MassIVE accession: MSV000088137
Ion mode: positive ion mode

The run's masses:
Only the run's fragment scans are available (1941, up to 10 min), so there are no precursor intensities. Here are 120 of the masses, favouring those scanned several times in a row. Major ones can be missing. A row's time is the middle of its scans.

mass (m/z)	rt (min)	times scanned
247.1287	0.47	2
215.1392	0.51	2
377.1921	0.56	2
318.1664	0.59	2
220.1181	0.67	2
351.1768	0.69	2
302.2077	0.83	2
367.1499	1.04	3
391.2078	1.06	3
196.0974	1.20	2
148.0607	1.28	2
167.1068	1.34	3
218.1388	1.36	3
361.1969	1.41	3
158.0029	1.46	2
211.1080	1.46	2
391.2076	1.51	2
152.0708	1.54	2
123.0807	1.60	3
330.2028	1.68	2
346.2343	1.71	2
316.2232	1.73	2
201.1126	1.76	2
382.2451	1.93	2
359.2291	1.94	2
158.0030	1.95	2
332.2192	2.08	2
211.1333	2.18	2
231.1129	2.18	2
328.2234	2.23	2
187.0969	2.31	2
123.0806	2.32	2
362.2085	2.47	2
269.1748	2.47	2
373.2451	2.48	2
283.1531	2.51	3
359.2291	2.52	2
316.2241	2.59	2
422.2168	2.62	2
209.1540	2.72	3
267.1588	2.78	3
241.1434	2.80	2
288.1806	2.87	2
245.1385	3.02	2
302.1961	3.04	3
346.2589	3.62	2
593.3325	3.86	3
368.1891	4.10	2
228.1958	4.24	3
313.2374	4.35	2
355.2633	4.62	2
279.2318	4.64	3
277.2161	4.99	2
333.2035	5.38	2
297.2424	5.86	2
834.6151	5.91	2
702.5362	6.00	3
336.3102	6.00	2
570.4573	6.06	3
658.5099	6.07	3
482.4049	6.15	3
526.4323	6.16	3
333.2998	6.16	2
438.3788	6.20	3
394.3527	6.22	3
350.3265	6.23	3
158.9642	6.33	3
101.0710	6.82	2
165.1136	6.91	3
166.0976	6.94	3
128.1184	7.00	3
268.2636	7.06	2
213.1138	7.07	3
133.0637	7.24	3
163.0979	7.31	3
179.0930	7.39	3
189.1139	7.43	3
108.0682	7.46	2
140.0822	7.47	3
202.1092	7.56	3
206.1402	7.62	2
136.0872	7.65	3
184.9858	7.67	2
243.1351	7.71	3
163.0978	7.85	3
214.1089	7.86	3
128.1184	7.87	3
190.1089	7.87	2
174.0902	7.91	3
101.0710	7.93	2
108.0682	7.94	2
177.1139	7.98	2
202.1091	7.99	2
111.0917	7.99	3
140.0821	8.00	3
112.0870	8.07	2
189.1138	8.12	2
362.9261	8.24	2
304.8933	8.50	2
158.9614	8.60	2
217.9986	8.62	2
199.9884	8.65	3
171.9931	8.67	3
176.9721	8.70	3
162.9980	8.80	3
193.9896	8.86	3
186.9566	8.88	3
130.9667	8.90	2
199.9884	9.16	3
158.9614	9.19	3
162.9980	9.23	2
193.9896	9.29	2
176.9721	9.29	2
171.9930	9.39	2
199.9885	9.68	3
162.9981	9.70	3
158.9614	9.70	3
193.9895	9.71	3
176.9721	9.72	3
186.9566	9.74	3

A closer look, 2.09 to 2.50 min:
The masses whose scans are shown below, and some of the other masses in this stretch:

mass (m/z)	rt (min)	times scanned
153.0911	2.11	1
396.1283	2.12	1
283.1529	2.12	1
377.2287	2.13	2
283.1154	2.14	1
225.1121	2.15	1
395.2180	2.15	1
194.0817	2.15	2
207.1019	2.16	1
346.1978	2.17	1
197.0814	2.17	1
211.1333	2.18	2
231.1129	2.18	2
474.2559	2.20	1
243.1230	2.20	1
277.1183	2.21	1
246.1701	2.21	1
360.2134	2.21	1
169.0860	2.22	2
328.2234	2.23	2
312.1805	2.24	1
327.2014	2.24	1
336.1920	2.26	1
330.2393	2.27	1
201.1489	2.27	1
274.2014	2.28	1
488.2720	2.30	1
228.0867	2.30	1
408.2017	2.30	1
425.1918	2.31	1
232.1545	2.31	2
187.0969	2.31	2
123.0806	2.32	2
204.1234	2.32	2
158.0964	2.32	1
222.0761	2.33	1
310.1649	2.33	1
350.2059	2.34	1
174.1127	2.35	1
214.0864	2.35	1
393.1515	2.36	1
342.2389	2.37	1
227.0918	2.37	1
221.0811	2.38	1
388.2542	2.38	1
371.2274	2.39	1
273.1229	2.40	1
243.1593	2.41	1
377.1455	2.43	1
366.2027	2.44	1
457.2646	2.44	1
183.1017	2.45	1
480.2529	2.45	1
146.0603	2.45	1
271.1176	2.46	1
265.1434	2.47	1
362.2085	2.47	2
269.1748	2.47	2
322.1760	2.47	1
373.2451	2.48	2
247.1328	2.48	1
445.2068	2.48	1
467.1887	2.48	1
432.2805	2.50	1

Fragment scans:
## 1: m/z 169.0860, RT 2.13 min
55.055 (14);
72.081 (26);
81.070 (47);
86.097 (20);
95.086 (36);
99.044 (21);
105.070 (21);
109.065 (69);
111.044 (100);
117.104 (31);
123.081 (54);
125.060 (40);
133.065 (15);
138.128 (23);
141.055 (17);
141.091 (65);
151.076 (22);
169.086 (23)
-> The ion is best explained as C9H13O3+.
Peak formulas, by exact mass:
m/z 55.055 C4H7+
m/z 81.070 C6H9+
m/z 95.086 C7H11+
m/z 99.044 C5H7O2+
m/z 105.070 C8H9+
m/z 109.065 C7H9O+
m/z 111.044 C6H7O2+
m/z 123.081 C8H11O+
m/z 125.060 C7H9O2+
m/z 133.065 C9H9O+
m/z 141.055 C7H9O3+
m/z 141.091 C8H13O2+
m/z 151.076 C9H11O2+
m/z 169.086 C9H13O3+ (precursor)

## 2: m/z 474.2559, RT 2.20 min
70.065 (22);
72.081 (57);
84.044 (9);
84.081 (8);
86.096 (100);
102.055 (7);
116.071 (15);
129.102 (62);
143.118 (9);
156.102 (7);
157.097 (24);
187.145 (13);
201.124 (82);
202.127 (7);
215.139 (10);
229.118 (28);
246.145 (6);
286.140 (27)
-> Ion C20H36N5O8+, likely [M+H]+ of C20H35N5O8; structure open.
Peak formulas, by exact mass:
m/z 70.065 C4H8N+
m/z 72.081 C4H10N+
m/z 84.044 C4H6NO+
m/z 84.081 C5H10N+
m/z 86.096 C5H12N+
m/z 102.055 C4H8NO2+
m/z 116.071 C5H10NO2+
m/z 129.102 C6H13N2O+
m/z 143.118 C7H15N2O+
m/z 156.102 C8H14NO2+
m/z 157.097 C7H13N2O2+
m/z 187.145 C9H19N2O2+
m/z 201.124 C9H17N2O3+
m/z 215.139 C10H19N2O3+
m/z 229.118 C10H17N2O4+
m/z 246.145 C10H20N3O4+
m/z 286.140 C12H20N3O5+

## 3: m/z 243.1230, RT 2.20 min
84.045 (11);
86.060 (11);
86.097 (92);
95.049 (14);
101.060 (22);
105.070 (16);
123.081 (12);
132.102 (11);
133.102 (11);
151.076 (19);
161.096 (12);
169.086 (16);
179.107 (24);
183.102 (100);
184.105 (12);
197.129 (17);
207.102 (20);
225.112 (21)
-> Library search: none. No confident formula. Neutral losses: H2O to 225.112, 2 H2O to 207.102, C2H4O2 to 183.102, CH2O2 + H2O to 179.107. Small ions: 133.102 C10H13+, 132.102 C6H14NO2+, 123.081 C8H11O+, 105.070 C8H9+, 101.060 C5H9O2+, 95.049 C6H7O+, 86.097 C5H12N+, 86.060 C4H8NO+, 84.045 C4H6NO+.

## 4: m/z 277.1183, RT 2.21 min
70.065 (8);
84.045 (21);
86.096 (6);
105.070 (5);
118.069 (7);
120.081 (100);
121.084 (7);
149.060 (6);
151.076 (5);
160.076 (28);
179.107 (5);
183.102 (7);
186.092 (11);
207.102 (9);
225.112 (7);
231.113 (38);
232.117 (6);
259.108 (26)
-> Ion C14H17N2O4+, likely [M+H]+ of C14H16N2O4; structure open.
Peak formulas, by exact mass:
m/z 70.065 C4H8N+
m/z 84.045 C4H6NO+
m/z 86.096 C5H12N+
m/z 105.070 C8H9+
m/z 120.081 C8H10N+
m/z 149.060 C9H9O2+
m/z 151.076 C9H11O2+
m/z 160.076 C10H10NO+
m/z 179.107 C11H15O2+
m/z 183.102 C10H15O3+
m/z 186.092 C12H12NO+
m/z 207.102 C12H15O3+
m/z 231.113 C13H15N2O2+
m/z 259.108 C14H15N2O3+
Possible structures for C14H16N2O4 [M+H]+ (probability):
3-(5-benzyl-3,6-dioxopiperazin-2-yl)propanoic acid, O=C(O)CCC1NC(=O)C(Cc2ccccc2)NC1=O: 17%
none of these: 83%

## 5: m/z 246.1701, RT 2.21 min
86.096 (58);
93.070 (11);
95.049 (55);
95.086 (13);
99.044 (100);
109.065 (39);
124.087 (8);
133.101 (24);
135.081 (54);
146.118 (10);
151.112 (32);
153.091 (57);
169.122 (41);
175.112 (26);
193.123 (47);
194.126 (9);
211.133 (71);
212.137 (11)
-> The ion is C12H24NO4+.
Peak formulas, by exact mass:
m/z 93.070 C7H9+
m/z 95.049 C6H7O+
m/z 95.086 C7H11+
m/z 99.044 C5H7O2+
m/z 109.065 C7H9O+
m/z 133.101 C10H13+
m/z 135.081 C9H11O+
m/z 151.112 C10H15O+
m/z 153.091 C9H13O2+
m/z 169.122 C10H17O2+
m/z 175.112 C12H15O+
m/z 193.123 C12H17O2+
m/z 211.133 C12H19O3+

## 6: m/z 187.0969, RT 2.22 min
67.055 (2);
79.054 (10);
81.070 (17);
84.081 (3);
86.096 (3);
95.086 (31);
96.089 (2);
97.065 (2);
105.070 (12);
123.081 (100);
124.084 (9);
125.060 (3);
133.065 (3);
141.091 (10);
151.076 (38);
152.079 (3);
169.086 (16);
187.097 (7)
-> The ion is C9H15O4+.
Peak formulas, by exact mass:
m/z 79.054 C6H7+
m/z 81.070 C6H9+
m/z 95.086 C7H11+
m/z 105.070 C8H9+
m/z 123.081 C8H11O+
m/z 141.091 C8H13O2+
m/z 151.076 C9H11O2+
m/z 169.086 C9H13O3+
m/z 187.097 C9H15O4+ (precursor)

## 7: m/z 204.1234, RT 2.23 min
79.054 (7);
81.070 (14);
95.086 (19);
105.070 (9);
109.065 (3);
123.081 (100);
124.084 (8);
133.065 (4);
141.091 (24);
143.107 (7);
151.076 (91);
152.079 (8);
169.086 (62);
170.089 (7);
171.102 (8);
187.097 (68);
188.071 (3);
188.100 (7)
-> The ion is C9H18NO4+.
Peak formulas, by exact mass:
m/z 79.054 C6H7+
m/z 81.070 C6H9+
m/z 95.086 C7H11+
m/z 105.070 C8H9+
m/z 123.081 C8H11O+
m/z 133.065 C9H9O+
m/z 141.091 C8H13O2+
m/z 143.107 C8H15O2+
m/z 151.076 C9H11O2+
m/z 169.086 C9H13O3+
m/z 187.097 C9H15O4+

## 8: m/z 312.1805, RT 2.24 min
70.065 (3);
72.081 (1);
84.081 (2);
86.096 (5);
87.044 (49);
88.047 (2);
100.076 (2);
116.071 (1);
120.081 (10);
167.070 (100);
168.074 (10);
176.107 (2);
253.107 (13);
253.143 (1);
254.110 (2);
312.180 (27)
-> Ion formula probably C16H26NO5+.
Peak formulas, by exact mass:
m/z 86.096 C5H12N+
m/z 87.044 C4H7O2+
m/z 120.081 C8H10N+
m/z 167.070 C9H11O3+
m/z 253.107 C13H17O5+
m/z 312.180 C16H26NO5+ (precursor)

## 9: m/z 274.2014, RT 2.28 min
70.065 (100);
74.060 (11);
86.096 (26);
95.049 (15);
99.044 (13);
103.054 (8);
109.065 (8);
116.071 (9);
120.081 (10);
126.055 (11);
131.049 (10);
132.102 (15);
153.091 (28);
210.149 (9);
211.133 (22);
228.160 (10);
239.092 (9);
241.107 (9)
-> The ion is C14H28NO4+.
Peak formulas, by exact mass:
m/z 70.065 C4H8N+
m/z 74.060 C3H8NO+
m/z 86.096 C5H12N+
m/z 95.049 C6H7O+
m/z 99.044 C5H7O2+
m/z 103.054 C8H7+
m/z 109.065 C7H9O+
m/z 116.071 C5H10NO2+
m/z 120.081 C8H10N+
m/z 126.055 C6H8NO2+
m/z 131.049 C9H7O+
m/z 132.102 C6H14NO2+
m/z 210.149 C12H20NO2+
m/z 211.133 C12H19O3+
m/z 228.160 C12H22NO3+

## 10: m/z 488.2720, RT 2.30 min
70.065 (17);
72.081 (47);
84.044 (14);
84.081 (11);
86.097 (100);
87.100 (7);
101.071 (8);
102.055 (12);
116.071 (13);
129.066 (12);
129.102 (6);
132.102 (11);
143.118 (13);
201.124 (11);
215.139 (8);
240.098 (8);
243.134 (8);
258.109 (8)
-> The ion is C21H38N5O8+.
Peak formulas, by exact mass:
m/z 70.065 C4H8N+
m/z 72.081 C4H10N+
m/z 84.044 C4H6NO+
m/z 84.081 C5H10N+
m/z 86.097 C5H12N+
m/z 101.071 C4H9N2O+
m/z 102.055 C4H8NO2+
m/z 116.071 C5H10NO2+
m/z 129.066 C5H9N2O2+
m/z 129.102 C6H13N2O+
m/z 132.102 C6H14NO2+
m/z 143.118 C7H15N2O+
m/z 201.124 C9H17N2O3+
m/z 215.139 C10H19N2O3+
m/z 240.098 C10H14N3O4+
m/z 243.134 C11H19N2O4+
m/z 258.109 C10H16N3O5+

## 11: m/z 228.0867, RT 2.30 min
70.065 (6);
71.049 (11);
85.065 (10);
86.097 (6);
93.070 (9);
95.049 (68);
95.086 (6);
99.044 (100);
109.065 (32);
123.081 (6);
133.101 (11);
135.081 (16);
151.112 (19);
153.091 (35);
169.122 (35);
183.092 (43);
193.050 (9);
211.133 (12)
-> Ion formula probably C10H14NO5+.
Peak formulas, by exact mass:
m/z 70.065 C4H8N+
m/z 71.049 C4H7O+
m/z 85.065 C5H9O+
m/z 93.070 C7H9+
m/z 95.049 C6H7O+
m/z 95.086 C7H11+
m/z 99.044 C5H7O2+
m/z 109.065 C7H9O+
m/z 123.081 C8H11O+
m/z 135.081 C9H11O+
m/z 153.091 C9H13O2+
m/z 193.050 C10H9O4+

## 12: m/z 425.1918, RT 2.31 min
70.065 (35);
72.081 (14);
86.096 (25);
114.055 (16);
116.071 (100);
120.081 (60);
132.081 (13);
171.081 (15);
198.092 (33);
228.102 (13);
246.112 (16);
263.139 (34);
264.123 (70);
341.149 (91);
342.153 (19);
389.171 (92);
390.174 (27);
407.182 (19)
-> Ion C20H29N2O8+, likely [M+H]+ of C20H28N2O8; structure open.
Peak formulas, by exact mass:
m/z 70.065 C4H8N+
m/z 72.081 C4H10N+
m/z 86.096 C5H12N+
m/z 114.055 C5H8NO2+
m/z 116.071 C5H10NO2+
m/z 120.081 C8H10N+
m/z 132.081 C9H10N+
m/z 171.081 C12H11O+
m/z 198.092 C13H12NO+
m/z 228.102 C14H14NO2+
m/z 246.112 C14H16NO3+
m/z 263.139 C14H19N2O3+
m/z 264.123 C14H18NO4+
m/z 341.149 C19H21N2O4+
m/z 389.171 C20H25N2O6+
m/z 407.182 C20H27N2O7+
Possible structures for C20H28N2O8 [M+H]+ (probability):
O=C(CNC(Cc1ccccc1)C(=O)N1CCCC1C(=O)O)C(O)C(O)C(O)CO (in silico): 13%
O=C(O)C1CCCN1C(=O)C(Cc1ccccc1)NCC1(O)OC(CO)C(O)C1O (in silico): 4%
none of these: 83%

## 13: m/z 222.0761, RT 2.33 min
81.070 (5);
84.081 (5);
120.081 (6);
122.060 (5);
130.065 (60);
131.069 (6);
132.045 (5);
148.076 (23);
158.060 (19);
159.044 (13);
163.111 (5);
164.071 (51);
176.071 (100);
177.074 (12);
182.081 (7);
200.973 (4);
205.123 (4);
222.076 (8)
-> Ion C11H12NO4+, likely [M+H]+ of C11H11NO4; structure open.
Peak formulas, by exact mass:
m/z 81.070 C6H9+
m/z 120.081 C8H10N+
m/z 122.060 C7H8NO+
m/z 130.065 C9H8N+
m/z 132.045 C8H6NO+
m/z 148.076 C9H10NO+
m/z 158.060 C10H8NO+
m/z 159.044 C10H7O2+
m/z 164.071 C9H10NO2+
m/z 176.071 C10H10NO2+
m/z 222.076 C11H12NO4+ (precursor)

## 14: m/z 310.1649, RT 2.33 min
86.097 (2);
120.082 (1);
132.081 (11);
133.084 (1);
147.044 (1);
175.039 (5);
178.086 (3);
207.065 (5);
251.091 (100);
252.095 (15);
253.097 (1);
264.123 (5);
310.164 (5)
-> Sinapine, C16H24NO5, [M]+, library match (level 2). SMILES COc1cc(C=CC(=O)OCC[N+](C)(C)C)cc(OC)c1O.
Peak formulas, by exact mass:
m/z 147.044 C9H7O2+ coumaroyl acylium
m/z 207.065 C11H11O4+ from *C(=O)C=Cc1cc(OC)c(O)c(OC)c1
m/z 251.091 C13H15O5+ from *CCOC(=O)C=Cc1cc(OC)c(O)c(OC)c1
m/z 310.164 C16H24NO5+ (precursor)

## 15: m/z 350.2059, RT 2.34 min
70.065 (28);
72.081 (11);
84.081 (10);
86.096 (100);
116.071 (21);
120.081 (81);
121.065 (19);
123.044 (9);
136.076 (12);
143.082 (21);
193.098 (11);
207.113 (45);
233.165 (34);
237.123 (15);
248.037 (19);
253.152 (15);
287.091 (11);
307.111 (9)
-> Tentatively CCC(C)C(NC(=O)C1CCCN1C(=O)C(N)C(C)C)C(=O)O or a related isomer (C16H29N3O4, [M+Na]+). Another ion of the same compound would help confirm this.
Peak formulas, by exact mass:
m/z 70.065 C4H8N+
m/z 72.081 C4H10N+
m/z 84.081 C5H10N+
m/z 86.096 C5H12N+
m/z 116.071 C5H10NO2+
m/z 120.081 C8H10N+
m/z 121.065 C8H9O+
m/z 123.044 C7H7O2+
m/z 136.076 C8H10NO+
m/z 143.082 C6H11N2O2+
m/z 193.098 C10H13N2O2+
m/z 207.113 C11H15N2O2+
m/z 233.165 C14H21N2O+
m/z 237.123 C12H17N2O3+
m/z 253.152 C11H22N2NaO3+

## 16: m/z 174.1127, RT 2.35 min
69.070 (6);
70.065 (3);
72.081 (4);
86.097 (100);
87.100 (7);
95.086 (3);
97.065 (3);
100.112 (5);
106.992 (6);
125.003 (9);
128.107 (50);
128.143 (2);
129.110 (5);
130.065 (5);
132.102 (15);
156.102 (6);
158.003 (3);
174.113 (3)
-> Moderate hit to N-acetyl-l-leucine, CC(=O)NC(CC(C)C)C(=O)O; C8H15NO3 as [M+H]+. The formula is firmer than the structure. Alternative with the same formula: N-Acetyl-D-allo-isoleucine (CCC(C)C(NC(C)=O)C(=O)O).
Peak formulas, by exact mass:
m/z 86.097 C5H12N+
m/z 128.107 C7H14NO+
m/z 132.102 C6H14NO2+
m/z 156.102 C8H14NO2+
m/z 174.113 C8H16NO3+ (precursor)

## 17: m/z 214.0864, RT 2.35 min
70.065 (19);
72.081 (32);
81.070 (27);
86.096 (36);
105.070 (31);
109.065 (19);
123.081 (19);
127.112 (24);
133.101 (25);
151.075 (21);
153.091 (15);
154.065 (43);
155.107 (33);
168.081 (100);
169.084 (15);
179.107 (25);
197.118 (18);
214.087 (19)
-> Ion formula probably C13H12NO2+.

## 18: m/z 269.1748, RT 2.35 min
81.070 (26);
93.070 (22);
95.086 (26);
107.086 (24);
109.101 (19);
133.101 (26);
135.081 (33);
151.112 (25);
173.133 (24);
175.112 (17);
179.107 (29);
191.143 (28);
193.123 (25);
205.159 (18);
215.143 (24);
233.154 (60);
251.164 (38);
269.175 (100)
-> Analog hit: Dihydroartemisinin | CC1CCC2C(C)C(O)OC3OC4(C)CCC1C32OO4 | [M+H-H2O]+ | delta +2.0157 | +H2. That gives C15H25O4+. The formula is firmer than the structure.
Peak formulas, by exact mass:
m/z 81.070 C6H9+
m/z 93.070 C7H9+
m/z 95.086 C7H11+
m/z 107.086 C8H11+
m/z 109.101 C8H13+
m/z 133.101 C10H13+
m/z 135.081 C9H11O+
m/z 151.112 C10H15O+
m/z 173.133 C13H17+
m/z 175.112 C12H15O+
m/z 191.143 C13H19O+
m/z 193.123 C12H17O2+
m/z 205.159 C14H21O+
m/z 215.143 C15H19O+
m/z 233.154 C15H21O2+
m/z 251.164 C15H23O3+
m/z 269.175 C15H25O4+ (precursor)

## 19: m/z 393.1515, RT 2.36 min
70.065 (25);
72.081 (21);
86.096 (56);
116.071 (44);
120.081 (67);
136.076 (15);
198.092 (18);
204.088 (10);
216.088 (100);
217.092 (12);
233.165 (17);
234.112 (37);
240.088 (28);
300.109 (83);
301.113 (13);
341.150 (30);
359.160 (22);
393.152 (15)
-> Ion formula probably C16H21N6O6+.
Peak formulas, by exact mass:
m/z 70.065 C4H8N+
m/z 72.081 C4H10N+
m/z 86.096 C5H12N+
m/z 116.071 C5H10NO2+
m/z 120.081 C8H10N+
m/z 136.076 C8H10NO+
m/z 198.092 C13H12NO+
m/z 204.088 C9H10N5O+
m/z 216.088 C10H10N5O+
m/z 233.165 C14H21N2O+
m/z 234.112 C13H16NO3+
m/z 300.109 C14H14N5O3+
m/z 393.152 C16H21N6O6+ (precursor)
Possible structures for C16H20N6O6 [M+H]+ (probability):
COC(=O)NC(C(=O)OC)C(O)Cc1c(C)nc2n(C)c3nc[nH]c3c(=O)n12: 52%
none of these: 48%

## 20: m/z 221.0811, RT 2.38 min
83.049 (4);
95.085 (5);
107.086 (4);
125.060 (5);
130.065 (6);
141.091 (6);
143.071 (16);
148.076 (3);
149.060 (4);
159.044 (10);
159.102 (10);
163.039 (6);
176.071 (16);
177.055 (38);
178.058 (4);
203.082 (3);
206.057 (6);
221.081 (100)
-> The ion is C12H13O4+.
Peak formulas, by exact mass:
m/z 83.049 C5H7O+
m/z 107.086 C8H11+
m/z 125.060 C7H9O2+
m/z 149.060 C9H9O2+
m/z 159.044 C10H7O2+
m/z 163.039 C9H7O3+
m/z 177.055 C10H9O3+
m/z 206.057 C11H10O4+•
m/z 221.081 C12H13O4+ (precursor)
Possible structures (probability):
cinametic acid, COc1cc(C=CC(=O)O)ccc1OCCO as [M+H-H2O]+: 7%
Eugenitin, COc1cc2oc(C)cc(=O)c2c(O)c1C as [M+H]+: 3%
none of these: 90%

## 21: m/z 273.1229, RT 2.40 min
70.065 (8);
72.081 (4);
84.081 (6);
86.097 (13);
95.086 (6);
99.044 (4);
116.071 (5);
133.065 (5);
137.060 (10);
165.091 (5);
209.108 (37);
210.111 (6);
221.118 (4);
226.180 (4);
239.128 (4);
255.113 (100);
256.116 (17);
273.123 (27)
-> Ion C15H17N2O3+, likely [M+H]+ of C15H16N2O3; structure open.
Peak formulas, by exact mass:
m/z 70.065 C4H8N+
m/z 84.081 C5H10N+
m/z 86.097 C5H12N+
m/z 95.086 C7H11+
m/z 99.044 C5H7O2+
m/z 116.071 C5H10NO2+
m/z 133.065 C9H9O+
m/z 137.060 C8H9O2+
m/z 165.091 C10H13O2+
m/z 209.108 C14H13N2+
m/z 255.113 C15H15N2O2+
m/z 273.123 C15H17N2O3+ (precursor)

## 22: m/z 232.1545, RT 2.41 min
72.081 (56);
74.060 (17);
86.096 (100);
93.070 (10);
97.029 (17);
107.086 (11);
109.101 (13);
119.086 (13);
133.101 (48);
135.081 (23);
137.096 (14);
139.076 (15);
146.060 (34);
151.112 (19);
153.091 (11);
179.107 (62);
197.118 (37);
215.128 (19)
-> The ion is C11H22NO4+.
Peak formulas, by exact mass:
m/z 93.070 C7H9+
m/z 97.029 C5H5O2+
m/z 107.086 C8H11+
m/z 109.101 C8H13+
m/z 119.086 C9H11+
m/z 133.101 C10H13+
m/z 135.081 C9H11O+
m/z 137.096 C9H13O+
m/z 139.076 C8H11O2+
m/z 151.112 C10H15O+
m/z 153.091 C9H13O2+
m/z 179.107 C11H15O2+
m/z 197.118 C11H17O3+
m/z 215.128 C11H19O4+

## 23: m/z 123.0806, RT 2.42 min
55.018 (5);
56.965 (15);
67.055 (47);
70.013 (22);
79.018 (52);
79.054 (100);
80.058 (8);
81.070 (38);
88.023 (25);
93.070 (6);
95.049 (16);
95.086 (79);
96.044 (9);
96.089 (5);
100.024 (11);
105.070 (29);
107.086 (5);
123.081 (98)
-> The ion is C8H11O+.
Peak formulas, by exact mass:
m/z 55.018 C3H3O+
m/z 67.055 C5H7+
m/z 79.018 C5H3O+
m/z 79.054 C6H7+
m/z 81.070 C6H9+
m/z 93.070 C7H9+
m/z 95.049 C6H7O+
m/z 95.086 C7H11+
m/z 105.070 C8H9+
m/z 123.081 C8H11O+ (precursor)

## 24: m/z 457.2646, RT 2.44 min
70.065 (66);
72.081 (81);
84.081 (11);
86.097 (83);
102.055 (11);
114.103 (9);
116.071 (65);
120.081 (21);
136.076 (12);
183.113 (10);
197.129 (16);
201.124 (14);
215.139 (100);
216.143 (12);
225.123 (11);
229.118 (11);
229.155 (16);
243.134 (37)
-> Ion C21H37N4O7+, likely [M+H]+ of C21H36N4O7; structure open.
Peak formulas, by exact mass:
m/z 70.065 C4H8N+
m/z 72.081 C4H10N+
m/z 84.081 C5H10N+
m/z 86.097 C5H12N+
m/z 102.055 C4H8NO2+
m/z 114.103 C5H12N3+
m/z 116.071 C5H10NO2+
m/z 120.081 C8H10N+
m/z 136.076 C8H10NO+
m/z 183.113 C9H15N2O2+
m/z 197.129 C10H17N2O2+
m/z 201.124 C9H17N2O3+
m/z 215.139 C10H19N2O3+
m/z 225.123 C11H17N2O3+
m/z 229.118 C10H17N2O4+
m/z 229.155 C11H21N2O3+
m/z 243.134 C11H19N2O4+
Possible structures for C21H36N4O7 [M+H]+ (probability):
CCC(C)C(NC(=O)C(N)CCC(=O)O)C(=O)NC(C(=O)N1CCCC1C(=O)O)C(C)C (in silico): 11%
CC(C)CC(NC(=O)C(N)CCC(=O)O)C(=O)NC(C(=O)N1CCCC1C(=O)O)C(C)C (in silico): 4%
none of these: 85%

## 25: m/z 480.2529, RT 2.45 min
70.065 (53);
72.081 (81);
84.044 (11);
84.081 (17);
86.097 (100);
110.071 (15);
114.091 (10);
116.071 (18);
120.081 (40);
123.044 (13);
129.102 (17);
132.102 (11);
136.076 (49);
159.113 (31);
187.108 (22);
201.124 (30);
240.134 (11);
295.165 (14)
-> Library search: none. Formula candidates: C24H38N3O5S+, score 0.44. Small ions: 159.113 C7H15N2O2+, 136.076 C8H10NO+, 132.102 C6H14NO2+, 129.102 C6H13N2O+, 123.044 C7H7O2+, 120.081 C8H10N+, 116.071 C5H10NO2+, 114.091 C6H12NO+, 110.071 C5H8N3+, 86.097 C5H12N+, 84.081 C5H10N+, 84.044 C4H6NO+, 72.081 C4H10N+, 70.065 C4H8N+.

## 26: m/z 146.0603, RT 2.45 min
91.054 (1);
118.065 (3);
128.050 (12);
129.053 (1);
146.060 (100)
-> The ion is C9H8NO+.
Peak formulas, by exact mass:
m/z 91.054 C7H7+
m/z 118.065 C8H8N+
m/z 128.050 C9H6N+
m/z 146.060 C9H8NO+ (precursor)

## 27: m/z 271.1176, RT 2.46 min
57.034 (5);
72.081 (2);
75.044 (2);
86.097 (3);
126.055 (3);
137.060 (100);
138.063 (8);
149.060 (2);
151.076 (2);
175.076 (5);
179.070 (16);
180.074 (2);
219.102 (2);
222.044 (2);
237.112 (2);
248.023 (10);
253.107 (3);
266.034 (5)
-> Ion C13H19O6+, likely [M+H]+ of C13H18O6; structure open.
Peak formulas, by exact mass:
m/z 57.034 C3H5O+
m/z 137.060 C8H9O2+
m/z 175.076 C11H11O2+
m/z 179.070 C10H11O3+
Possible structures for C13H18O6 [M+H]+ (probability):
COc1cc(CCC(=O)OCC(O)CO)ccc1O (in silico): 10%
COc1ccc(CCC(=O)OCC(O)CO)cc1O (in silico): 3%
COc1cc(CCC(=O)OC(CO)CO)ccc1O (in silico): 3%
none of these: 84%

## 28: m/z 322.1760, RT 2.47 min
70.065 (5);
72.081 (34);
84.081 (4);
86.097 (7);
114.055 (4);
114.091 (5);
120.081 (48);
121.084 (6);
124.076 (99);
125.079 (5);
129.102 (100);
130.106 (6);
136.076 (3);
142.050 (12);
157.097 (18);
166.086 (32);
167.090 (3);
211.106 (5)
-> Ion C16H24N3O4+, likely [M+H]+ of C16H23N3O4; structure open.
Peak formulas, by exact mass:
m/z 70.065 C4H8N+
m/z 72.081 C4H10N+
m/z 84.081 C5H10N+
m/z 86.097 C5H12N+
m/z 114.091 C6H12NO+
m/z 120.081 C8H10N+
m/z 124.076 C7H10NO+
m/z 129.102 C6H13N2O+
m/z 142.050 C6H8NO3+
m/z 157.097 C7H13N2O2+
m/z 166.086 C9H12NO2+

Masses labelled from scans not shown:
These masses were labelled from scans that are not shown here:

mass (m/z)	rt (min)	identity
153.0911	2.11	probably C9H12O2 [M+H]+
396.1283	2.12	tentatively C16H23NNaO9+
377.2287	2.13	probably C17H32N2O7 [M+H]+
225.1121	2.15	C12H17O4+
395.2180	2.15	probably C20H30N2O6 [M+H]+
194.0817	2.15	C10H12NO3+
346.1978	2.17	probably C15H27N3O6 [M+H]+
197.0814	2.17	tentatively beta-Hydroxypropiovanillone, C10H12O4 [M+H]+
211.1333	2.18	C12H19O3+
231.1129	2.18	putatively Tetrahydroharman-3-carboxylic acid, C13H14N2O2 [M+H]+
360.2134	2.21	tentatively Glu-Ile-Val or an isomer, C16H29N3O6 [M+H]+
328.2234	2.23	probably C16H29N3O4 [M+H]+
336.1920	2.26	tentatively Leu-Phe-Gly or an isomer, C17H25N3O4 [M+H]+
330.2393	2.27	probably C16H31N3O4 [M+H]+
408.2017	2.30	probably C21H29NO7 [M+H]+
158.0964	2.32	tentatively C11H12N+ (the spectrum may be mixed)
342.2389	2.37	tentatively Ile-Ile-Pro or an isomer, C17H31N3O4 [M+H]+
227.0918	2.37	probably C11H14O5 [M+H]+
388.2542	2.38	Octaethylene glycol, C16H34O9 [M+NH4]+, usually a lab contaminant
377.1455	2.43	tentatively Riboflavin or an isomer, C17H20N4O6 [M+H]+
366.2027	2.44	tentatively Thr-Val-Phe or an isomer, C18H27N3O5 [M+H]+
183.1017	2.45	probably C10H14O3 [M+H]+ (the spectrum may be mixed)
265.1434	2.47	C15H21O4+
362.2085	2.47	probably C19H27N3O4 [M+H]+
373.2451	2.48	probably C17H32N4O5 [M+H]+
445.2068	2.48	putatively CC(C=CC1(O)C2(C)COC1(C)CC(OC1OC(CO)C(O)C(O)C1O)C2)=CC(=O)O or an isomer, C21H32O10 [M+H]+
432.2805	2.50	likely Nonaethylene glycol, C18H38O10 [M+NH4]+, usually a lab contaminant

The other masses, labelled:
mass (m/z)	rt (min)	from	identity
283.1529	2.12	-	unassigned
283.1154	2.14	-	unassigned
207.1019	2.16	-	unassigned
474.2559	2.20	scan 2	probably C20H35N5O8 [M+H]+
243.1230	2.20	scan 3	unassigned
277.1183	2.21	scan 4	probably C14H16N2O4 [M+H]+
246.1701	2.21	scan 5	C12H24NO4+
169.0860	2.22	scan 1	C9H13O3+
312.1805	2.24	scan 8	tentatively C16H26NO5+
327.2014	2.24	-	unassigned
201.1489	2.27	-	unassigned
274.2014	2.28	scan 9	C14H28NO4+
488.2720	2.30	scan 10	C21H38N5O8+
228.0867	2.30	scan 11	tentatively C10H14NO5+
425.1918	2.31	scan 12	probably C20H28N2O8 [M+H]+
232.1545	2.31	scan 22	C11H22NO4+
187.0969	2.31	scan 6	C9H15O4+
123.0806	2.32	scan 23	C8H11O+
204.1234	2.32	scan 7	C9H18NO4+
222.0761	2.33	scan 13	probably C11H11NO4 [M+H]+
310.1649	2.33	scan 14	putatively Sinapine, C16H24NO5 [M]+
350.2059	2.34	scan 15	tentatively CCC(C)C(NC(=O)C1CCCN1C(=O)C(N)C(C)C)C(=O)O or an isomer, C16H29N3O4 [M+Na]+
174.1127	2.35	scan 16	tentatively N-acetyl-l-leucine or an isomer, C8H15NO3 [M+H]+
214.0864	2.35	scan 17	tentatively C13H12NO2+
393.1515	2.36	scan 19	tentatively C16H21N6O6+
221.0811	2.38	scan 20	C12H13O4+
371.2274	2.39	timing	probably [M+H]+ of the molecule that gives 388.2542 (Octaethylene glycol), usually a lab contaminant
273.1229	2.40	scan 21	probably C15H16N2O3 [M+H]+
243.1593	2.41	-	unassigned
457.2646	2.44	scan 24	probably C21H36N4O7 [M+H]+
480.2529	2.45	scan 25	unassigned
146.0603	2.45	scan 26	C9H8NO+
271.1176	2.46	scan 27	probably C13H18O6 [M+H]+
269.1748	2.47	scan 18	C15H25O4+
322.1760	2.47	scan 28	probably C16H23N3O4 [M+H]+
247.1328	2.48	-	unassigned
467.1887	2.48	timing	probably [M+Na]+ of the molecule that gives 445.2068 (C21H32O10)

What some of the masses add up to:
- At 2.38 min, 2 masses probably come from one molecule, Octaethylene glycol (C16H34O9), usually a lab contaminant: 388.2542 [M+NH4]+ and 371.2274 [M+H]+.
- At 2.48 min, 2 masses probably come from one molecule, putatively CC(C=CC1(O)C2(C)COC1(C)CC(OC1OC(CO)C(O)C(O)C1O)C2)=CC(=O)O or an isomer (C21H32O10): 445.2068 [M+H]+ and 467.1887 [M+Na]+.